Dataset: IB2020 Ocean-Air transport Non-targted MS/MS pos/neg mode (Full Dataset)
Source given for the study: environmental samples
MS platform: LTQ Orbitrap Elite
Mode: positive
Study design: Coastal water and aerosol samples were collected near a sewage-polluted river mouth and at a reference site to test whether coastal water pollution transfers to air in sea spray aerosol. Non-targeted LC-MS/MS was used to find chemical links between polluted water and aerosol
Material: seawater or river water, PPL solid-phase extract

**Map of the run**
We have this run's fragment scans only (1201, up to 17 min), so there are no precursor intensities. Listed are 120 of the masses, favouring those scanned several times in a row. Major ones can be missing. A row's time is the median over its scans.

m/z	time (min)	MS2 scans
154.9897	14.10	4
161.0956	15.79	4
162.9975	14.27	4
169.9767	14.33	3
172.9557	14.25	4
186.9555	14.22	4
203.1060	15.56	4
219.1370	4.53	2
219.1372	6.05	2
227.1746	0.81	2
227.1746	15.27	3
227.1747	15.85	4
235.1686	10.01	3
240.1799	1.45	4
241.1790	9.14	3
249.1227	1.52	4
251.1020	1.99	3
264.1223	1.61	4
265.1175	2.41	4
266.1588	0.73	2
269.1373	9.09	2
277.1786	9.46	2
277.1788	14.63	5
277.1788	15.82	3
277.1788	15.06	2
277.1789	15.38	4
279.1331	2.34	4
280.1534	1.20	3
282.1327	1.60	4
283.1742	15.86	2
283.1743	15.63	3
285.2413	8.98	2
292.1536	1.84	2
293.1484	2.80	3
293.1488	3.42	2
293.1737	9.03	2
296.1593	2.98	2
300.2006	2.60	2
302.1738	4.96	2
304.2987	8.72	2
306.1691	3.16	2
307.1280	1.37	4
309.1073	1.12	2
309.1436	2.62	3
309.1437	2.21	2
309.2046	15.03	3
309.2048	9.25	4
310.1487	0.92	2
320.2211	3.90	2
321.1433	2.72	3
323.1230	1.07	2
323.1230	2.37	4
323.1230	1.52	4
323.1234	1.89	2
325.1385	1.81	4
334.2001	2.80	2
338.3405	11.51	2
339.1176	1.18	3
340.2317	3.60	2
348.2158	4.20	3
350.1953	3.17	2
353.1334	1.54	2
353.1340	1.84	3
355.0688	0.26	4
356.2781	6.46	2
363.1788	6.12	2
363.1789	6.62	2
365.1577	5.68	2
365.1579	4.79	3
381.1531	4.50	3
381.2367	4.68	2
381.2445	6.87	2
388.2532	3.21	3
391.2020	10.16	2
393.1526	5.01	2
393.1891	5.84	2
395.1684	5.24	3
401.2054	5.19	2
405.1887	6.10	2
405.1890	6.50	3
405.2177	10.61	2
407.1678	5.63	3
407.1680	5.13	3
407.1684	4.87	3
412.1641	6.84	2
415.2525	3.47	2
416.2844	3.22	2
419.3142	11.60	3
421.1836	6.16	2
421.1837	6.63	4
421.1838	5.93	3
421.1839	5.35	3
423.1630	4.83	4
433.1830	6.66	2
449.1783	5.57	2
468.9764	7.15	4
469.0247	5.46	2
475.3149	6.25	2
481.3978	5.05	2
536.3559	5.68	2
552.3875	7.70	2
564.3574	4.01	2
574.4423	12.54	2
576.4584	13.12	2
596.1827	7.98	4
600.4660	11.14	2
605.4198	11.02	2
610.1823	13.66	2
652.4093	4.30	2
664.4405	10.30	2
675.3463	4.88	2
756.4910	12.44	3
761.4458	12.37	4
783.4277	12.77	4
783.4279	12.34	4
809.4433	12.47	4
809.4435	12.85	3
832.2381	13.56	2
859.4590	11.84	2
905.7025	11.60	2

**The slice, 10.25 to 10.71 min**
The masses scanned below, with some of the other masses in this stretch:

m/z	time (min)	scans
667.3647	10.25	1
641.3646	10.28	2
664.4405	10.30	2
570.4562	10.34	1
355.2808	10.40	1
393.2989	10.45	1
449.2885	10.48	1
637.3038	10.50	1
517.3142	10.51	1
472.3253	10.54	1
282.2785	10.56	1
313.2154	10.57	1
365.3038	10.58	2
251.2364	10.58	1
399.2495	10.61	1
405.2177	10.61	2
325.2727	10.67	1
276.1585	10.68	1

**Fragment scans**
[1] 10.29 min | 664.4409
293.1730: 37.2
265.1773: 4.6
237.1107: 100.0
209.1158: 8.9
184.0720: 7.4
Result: Formula candidates: C37H62NO9+, score 0.22. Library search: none.

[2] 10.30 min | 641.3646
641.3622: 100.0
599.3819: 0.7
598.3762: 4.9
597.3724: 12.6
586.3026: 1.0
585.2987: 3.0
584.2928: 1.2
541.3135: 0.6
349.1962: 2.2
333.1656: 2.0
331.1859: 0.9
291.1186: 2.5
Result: Ion C35H54NaO9+, likely [M+Na]+ of C35H54O9; structure open. A better scan would help confirm this. Confidence 0.77.
Annotated peaks: 641.3622 = C35H54NaO9+ precursor; 597.3724 = C34H54NaO7+ (CO2 lost); 585.2987 = C31H46NaO9+ (C4H8 lost); 541.3135 = C32H45O7+; 349.1962 = C18H30NaO5+; 333.1656 = C17H26NaO5+; 331.1859 = C18H28NaO4+; 291.1186 = C14H20NaO5+

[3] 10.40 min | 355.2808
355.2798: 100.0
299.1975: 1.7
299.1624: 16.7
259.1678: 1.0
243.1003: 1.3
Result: Ion formula probably C19H40NaO4+. Another ion of the same compound would help confirm this.

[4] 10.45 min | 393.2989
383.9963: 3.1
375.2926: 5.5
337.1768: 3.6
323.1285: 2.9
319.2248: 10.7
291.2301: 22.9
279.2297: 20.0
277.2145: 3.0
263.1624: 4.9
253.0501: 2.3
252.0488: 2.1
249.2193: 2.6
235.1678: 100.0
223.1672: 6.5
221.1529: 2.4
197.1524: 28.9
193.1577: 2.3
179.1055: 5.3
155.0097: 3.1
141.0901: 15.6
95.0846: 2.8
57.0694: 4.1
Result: Ion C24H41O4+, likely [M+H]+ of C24H40O4; structure open. Confidence 0.72.
Annotated peaks: 319.2248 = C20H31O3+ (C4H10O lost); 291.2301 = C19H31O2+; 279.2297 = C18H31O2+; 263.1624 = C16H23O3+; 235.1678 = C15H23O2+; 223.1672 = C14H23O2+; 197.1524 = C12H21O2+; 179.1055 = C11H15O2+; 141.0901 = C8H13O2+; 57.0694 = C4H9+

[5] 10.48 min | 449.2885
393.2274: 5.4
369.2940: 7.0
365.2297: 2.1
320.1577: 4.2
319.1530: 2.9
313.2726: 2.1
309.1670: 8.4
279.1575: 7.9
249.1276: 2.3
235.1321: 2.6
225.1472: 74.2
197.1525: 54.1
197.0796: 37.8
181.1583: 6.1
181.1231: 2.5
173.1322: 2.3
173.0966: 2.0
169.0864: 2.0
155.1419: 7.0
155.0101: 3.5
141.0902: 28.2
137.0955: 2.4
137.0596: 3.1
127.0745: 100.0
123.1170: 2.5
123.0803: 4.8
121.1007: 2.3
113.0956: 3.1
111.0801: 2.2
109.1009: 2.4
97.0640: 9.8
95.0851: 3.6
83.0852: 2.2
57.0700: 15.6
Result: Composition C26H41O6+; not identified further. Confidence 0.91.
Annotated peaks: 309.1670 = C17H25O5+; 279.1575 = C16H23O4+; 225.1472 = C13H21O3+; 197.1525 = C12H21O2+; 197.0796 = C10H13O4+; 181.1583 = C12H21O+; 155.1419 = C10H19O+; 141.0902 = C8H13O2+; 127.0745 = C7H11O2+; 123.0803 = C8H11O+; 97.0640 = C6H9O+; 57.0700 = C4H9+

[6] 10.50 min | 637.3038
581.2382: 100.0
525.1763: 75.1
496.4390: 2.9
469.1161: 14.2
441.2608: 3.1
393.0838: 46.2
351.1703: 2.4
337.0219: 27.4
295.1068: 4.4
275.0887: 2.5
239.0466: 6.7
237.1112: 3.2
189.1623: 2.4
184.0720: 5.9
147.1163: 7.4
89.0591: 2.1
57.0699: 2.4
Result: [M+H]+ of C33H50O8P2; best candidate, uncertain: CC(C)(C)c1ccc(OP2(=O)OCC3(CO2)COP(=O)(Oc2ccc(C(C)(C)C)cc2C(C)(C)C)OC3)c(C(C)(C)C)c1. Confidence 0.64.
Ranked candidates for C33H50O8P2 [M+H]+: CC(C)(C)c1ccc(OP2(=O)OCC3(CO2)COP(=O)(Oc2ccc(C(C)(C)C)cc2C(C)(C)C)OC3)c(C(C)(C)C)c1, p=64%; something else, p=36%
Annotated peaks: 581.2382 = C29H43O8P2+ (C4H8 lost); 525.1763 = C25H35O8P2+; 393.0838 = C15H23O8P2+; 337.0219 = C11H15O8P2+; 295.1068 = C15H20O4P+; 147.1163 = C11H15+

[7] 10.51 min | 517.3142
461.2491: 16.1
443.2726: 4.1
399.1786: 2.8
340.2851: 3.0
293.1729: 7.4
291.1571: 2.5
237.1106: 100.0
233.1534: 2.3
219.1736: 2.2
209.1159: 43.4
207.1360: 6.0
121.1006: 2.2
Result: Ion C30H45O7+, likely [M+H]+ of C30H44O7; structure open. Confidence 0.70.
Annotated peaks: 461.2491 = C26H37O7+ (C4H8 lost); 293.1729 = C17H25O4+; 237.1106 = C13H17O4+; 209.1159 = C12H17O3+; 207.1360 = C13H19O2+

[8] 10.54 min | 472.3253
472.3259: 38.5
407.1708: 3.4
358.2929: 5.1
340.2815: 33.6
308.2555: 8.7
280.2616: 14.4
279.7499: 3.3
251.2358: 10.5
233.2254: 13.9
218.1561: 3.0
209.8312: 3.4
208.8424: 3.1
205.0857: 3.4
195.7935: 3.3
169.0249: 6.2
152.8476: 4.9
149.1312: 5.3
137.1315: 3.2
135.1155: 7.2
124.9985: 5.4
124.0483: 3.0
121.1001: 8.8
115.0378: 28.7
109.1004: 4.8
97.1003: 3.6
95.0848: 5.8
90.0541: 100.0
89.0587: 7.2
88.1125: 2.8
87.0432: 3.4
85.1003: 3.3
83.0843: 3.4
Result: Ion C25H46NO7+, likely [M+H]+ of C25H45NO7; structure open. Confidence 0.95.
Annotated peaks: 472.3259 = C25H46NO7+ precursor; 358.2929 = C20H40NO4+; 340.2815 = C20H38NO3+; 308.2555 = C19H34NO2+; 280.2616 = C18H34NO+; 251.2358 = C17H31O+; 233.2254 = C17H29+; 149.1312 = C11H17+; 135.1155 = C10H15+; 121.1001 = C9H13+; 115.0378 = C5H7O3+; 109.1004 = C8H13+; 95.0848 = C7H11+; 90.0541 = C3H8NO2+

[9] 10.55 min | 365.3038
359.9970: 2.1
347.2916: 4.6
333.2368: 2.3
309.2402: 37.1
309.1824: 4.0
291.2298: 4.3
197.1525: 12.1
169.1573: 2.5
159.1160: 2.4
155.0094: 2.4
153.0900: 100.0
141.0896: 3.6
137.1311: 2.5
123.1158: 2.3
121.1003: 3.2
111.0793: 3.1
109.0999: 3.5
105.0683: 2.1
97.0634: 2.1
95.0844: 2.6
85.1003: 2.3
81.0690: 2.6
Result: Composition C23H41O3+; not identified further. Confidence 0.94.
Annotated peaks: 347.2916 = C23H39O2+ (H2O lost); 309.2402 = C19H33O3+ (C4H8 lost); 291.2298 = C19H31O2+ (C4H10O lost); 197.1525 = C12H21O2+; 153.0900 = C9H13O2+

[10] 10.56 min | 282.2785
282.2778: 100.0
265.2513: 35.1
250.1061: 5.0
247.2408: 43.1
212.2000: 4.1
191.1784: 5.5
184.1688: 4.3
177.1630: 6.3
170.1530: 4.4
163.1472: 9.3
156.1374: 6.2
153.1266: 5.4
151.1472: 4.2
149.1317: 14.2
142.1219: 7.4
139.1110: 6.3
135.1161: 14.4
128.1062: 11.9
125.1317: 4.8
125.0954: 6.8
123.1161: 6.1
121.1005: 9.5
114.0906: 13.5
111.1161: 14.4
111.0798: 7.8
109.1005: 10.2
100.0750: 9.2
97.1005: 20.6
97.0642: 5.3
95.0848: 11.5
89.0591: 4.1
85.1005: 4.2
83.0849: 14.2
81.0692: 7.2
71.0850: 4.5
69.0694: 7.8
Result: Tentatively the lipid FA 18:1 amide (C18H35NO, [M+H]+). Confidence 0.51.
Annotated peaks: 282.2778 = C18H36NO+ precursor; 265.2513 = C18H33O+ (NH3 lost); 247.2408 = C18H31+ (H2O + NH3 lost); 212.2000 = C13H26NO+ (C5H10 lost); 184.1688 = C11H22NO+ (C7H14 lost); 170.1530 = C10H20NO+; 156.1374 = C9H18NO+; 153.1266 = C10H17O+; 151.1472 = C11H19+; 149.1317 = C11H17+; 142.1219 = C8H16NO+; 139.1110 = C9H15O+; 135.1161 = C10H15+; 128.1062 = C7H14NO+; 125.1317 = C9H17+; 125.0954 = C8H13O+; 123.1161 = C9H15+; 121.1005 = C9H13+; 114.0906 = C6H12NO+; 111.1161 = C8H15+; 111.0798 = C7H11O+; 109.1005 = C8H13+; 100.0750 = C5H10NO+; 97.1005 = C7H13+; 97.0642 = C6H9O+; 95.0848 = C7H11+; 85.1005 = C6H13+; 83.0849 = C6H11+; 81.0692 = C6H9+; 71.0850 = C5H11+; 69.0694 = C5H9+

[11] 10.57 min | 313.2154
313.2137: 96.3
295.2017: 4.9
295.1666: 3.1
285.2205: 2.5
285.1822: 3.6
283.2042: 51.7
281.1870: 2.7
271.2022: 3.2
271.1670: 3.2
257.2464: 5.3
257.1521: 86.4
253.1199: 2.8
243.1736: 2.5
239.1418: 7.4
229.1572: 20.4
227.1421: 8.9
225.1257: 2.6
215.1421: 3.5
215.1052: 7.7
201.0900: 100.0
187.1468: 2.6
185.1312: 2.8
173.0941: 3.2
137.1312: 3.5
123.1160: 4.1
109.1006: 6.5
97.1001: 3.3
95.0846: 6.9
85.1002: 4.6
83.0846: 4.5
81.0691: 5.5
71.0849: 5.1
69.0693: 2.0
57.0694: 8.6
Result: Composition C21H29O2+; not identified further. Confidence 0.99.
Annotated peaks: 313.2137 = C21H29O2+ precursor; 283.2042 = C20H27O+ (CH2O lost); 257.1521 = C17H21O2+ (C4H8 lost); 239.1418 = C17H19O+ (C4H10O lost); 229.1572 = C16H21O+ (C5H8O lost); 227.1421 = C16H19O+ (C5H10O lost); 215.1052 = C14H15O2+ (C7H14 lost); 201.0900 = C13H13O2+; 123.1160 = C9H15+; 109.1006 = C8H13+; 95.0846 = C7H11+; 85.1002 = C6H13+; 83.0846 = C6H11+; 81.0691 = C6H9+; 71.0849 = C5H11+; 57.0694 = C4H9+

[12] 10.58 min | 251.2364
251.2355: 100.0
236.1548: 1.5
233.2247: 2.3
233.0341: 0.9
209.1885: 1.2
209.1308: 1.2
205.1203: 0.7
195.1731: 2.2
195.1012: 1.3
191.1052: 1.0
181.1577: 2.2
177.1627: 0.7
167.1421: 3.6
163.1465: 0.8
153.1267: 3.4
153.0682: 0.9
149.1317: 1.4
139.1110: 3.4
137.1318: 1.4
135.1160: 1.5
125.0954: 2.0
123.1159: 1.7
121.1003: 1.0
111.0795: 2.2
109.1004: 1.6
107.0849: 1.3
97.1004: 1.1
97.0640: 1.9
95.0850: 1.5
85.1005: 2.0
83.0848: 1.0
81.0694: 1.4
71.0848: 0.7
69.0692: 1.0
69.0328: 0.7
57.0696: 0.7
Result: Composition C17H31O+; not identified further. Confidence 0.99.
Annotated peaks: 251.2355 = C17H31O+ precursor; 233.2247 = C17H29+ (H2O lost); 209.1885 = C14H25O+ (C3H6 lost); 195.1731 = C13H23O+ (C4H8 lost); 181.1577 = C12H21O+ (C5H10 lost); 177.1627 = C13H21+ (C4H10O lost); 167.1421 = C11H19O+ (C6H12 lost); 163.1465 = C12H19+ (C5H12O lost); 153.1267 = C10H17O+ (C7H14 lost); 149.1317 = C11H17+; 139.1110 = C9H15O+; 137.1318 = C10H17+; 135.1160 = C10H15+; 125.0954 = C8H13O+; 123.1159 = C9H15+; 121.1003 = C9H13+; 111.0795 = C7H11O+; 109.1004 = C8H13+; 107.0849 = C8H11+; 97.1004 = C7H13+; 97.0640 = C6H9O+; 95.0850 = C7H11+; 85.1005 = C6H13+; 83.0848 = C6H11+; 81.0694 = C6H9+; 71.0848 = C5H11+; 69.0692 = C5H9+; 69.0328 = C4H5O+; 57.0696 = C4H9+

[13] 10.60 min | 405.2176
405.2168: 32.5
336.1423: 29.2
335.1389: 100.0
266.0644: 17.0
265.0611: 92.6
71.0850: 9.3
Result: Ion C23H34O4P+, likely [M+H]+ of C23H33O4P; structure open. Confidence 0.87.
Ranked candidates for C23H33O4P [M+H]+: CCC(C)(C)c1ccc(OP(=O)(OC)Oc2ccc(C(C)(C)CC)cc2)cc1 (in silico), p=17%; something else, p=83%
Annotated peaks: 405.2168 = C23H34O4P+ precursor; 335.1389 = C18H24O4P+ (C5H10 lost); 265.0611 = C13H14O4P+; 71.0850 = C5H11+

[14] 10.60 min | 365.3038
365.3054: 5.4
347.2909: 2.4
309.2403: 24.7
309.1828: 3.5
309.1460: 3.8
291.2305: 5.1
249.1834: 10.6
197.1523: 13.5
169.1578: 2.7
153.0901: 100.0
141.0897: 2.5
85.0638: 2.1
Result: Composition C23H41O3+; not identified further. Confidence 0.94.
Annotated peaks: 365.3054 = C23H41O3+ precursor; 309.2403 = C19H33O3+ (C4H8 lost); 291.2305 = C19H31O2+ (C4H10O lost); 249.1834 = C16H25O2+; 197.1523 = C12H21O2+; 153.0901 = C9H13O2+

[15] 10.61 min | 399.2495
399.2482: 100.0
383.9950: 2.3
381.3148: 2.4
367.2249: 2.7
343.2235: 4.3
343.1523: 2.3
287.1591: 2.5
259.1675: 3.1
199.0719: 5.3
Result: Ion formula probably C18H40O7P+.

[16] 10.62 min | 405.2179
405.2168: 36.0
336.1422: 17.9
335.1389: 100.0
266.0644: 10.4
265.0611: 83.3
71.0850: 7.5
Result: Ion C23H34O4P+, likely [M+H]+ of C23H33O4P; structure open. Confidence 0.87.
Ranked candidates for C23H33O4P [M+H]+: CCC(C)(C)c1ccc(OP(=O)(OC)Oc2ccc(C(C)(C)CC)cc2)cc1 (in silico), p=17%; something else, p=83%
Annotated peaks: 405.2168 = C23H34O4P+ precursor; 335.1389 = C18H24O4P+ (C5H10 lost); 265.0611 = C13H14O4P+; 71.0850 = C5H11+

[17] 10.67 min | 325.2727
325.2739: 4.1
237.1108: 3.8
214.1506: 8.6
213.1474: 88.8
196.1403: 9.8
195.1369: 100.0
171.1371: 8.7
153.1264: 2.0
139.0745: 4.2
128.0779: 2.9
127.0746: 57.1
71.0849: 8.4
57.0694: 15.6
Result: Composition C20H37O3+; not identified further. Confidence 0.97.
Annotated peaks: 325.2739 = C20H37O3+ precursor; 213.1474 = C12H21O3+; 195.1369 = C12H19O2+; 171.1371 = C10H19O2+; 139.0745 = C8H11O2+; 127.0746 = C7H11O2+; 71.0849 = C5H11+; 57.0694 = C4H9+

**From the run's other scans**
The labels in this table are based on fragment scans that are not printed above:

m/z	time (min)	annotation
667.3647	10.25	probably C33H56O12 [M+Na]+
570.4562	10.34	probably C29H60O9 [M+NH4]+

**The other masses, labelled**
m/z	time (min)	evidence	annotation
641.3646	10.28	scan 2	probably C35H54O9 [M+Na]+
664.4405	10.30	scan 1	unknown
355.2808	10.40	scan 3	tentatively C19H40NaO4+
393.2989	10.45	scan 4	probably C24H40O4 [M+H]+
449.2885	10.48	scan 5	C26H41O6+
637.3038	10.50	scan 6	tentatively CC(C)(C)c1ccc(OP2(=O)OCC3(CO2)COP(=O)(Oc2ccc(C(C)(C)C)cc2C(C)(C)C)OC3)c(C(C)(C)C)c1, C33H50O8P2 [M+H]+, usually a lab contaminant
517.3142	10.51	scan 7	probably C30H44O7 [M+H]+
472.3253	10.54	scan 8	probably C25H45NO7 [M+H]+
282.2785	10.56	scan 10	tentatively FA 18:1 amide, C18H35NO [M+H]+, usually a lab contaminant
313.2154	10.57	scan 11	C21H29O2+
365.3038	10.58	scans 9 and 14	C23H41O3+
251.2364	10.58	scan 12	C17H31O+
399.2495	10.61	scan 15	tentatively C18H40O7P+
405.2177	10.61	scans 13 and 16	probably C23H33O4P [M+H]+
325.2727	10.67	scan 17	C20H37O3+
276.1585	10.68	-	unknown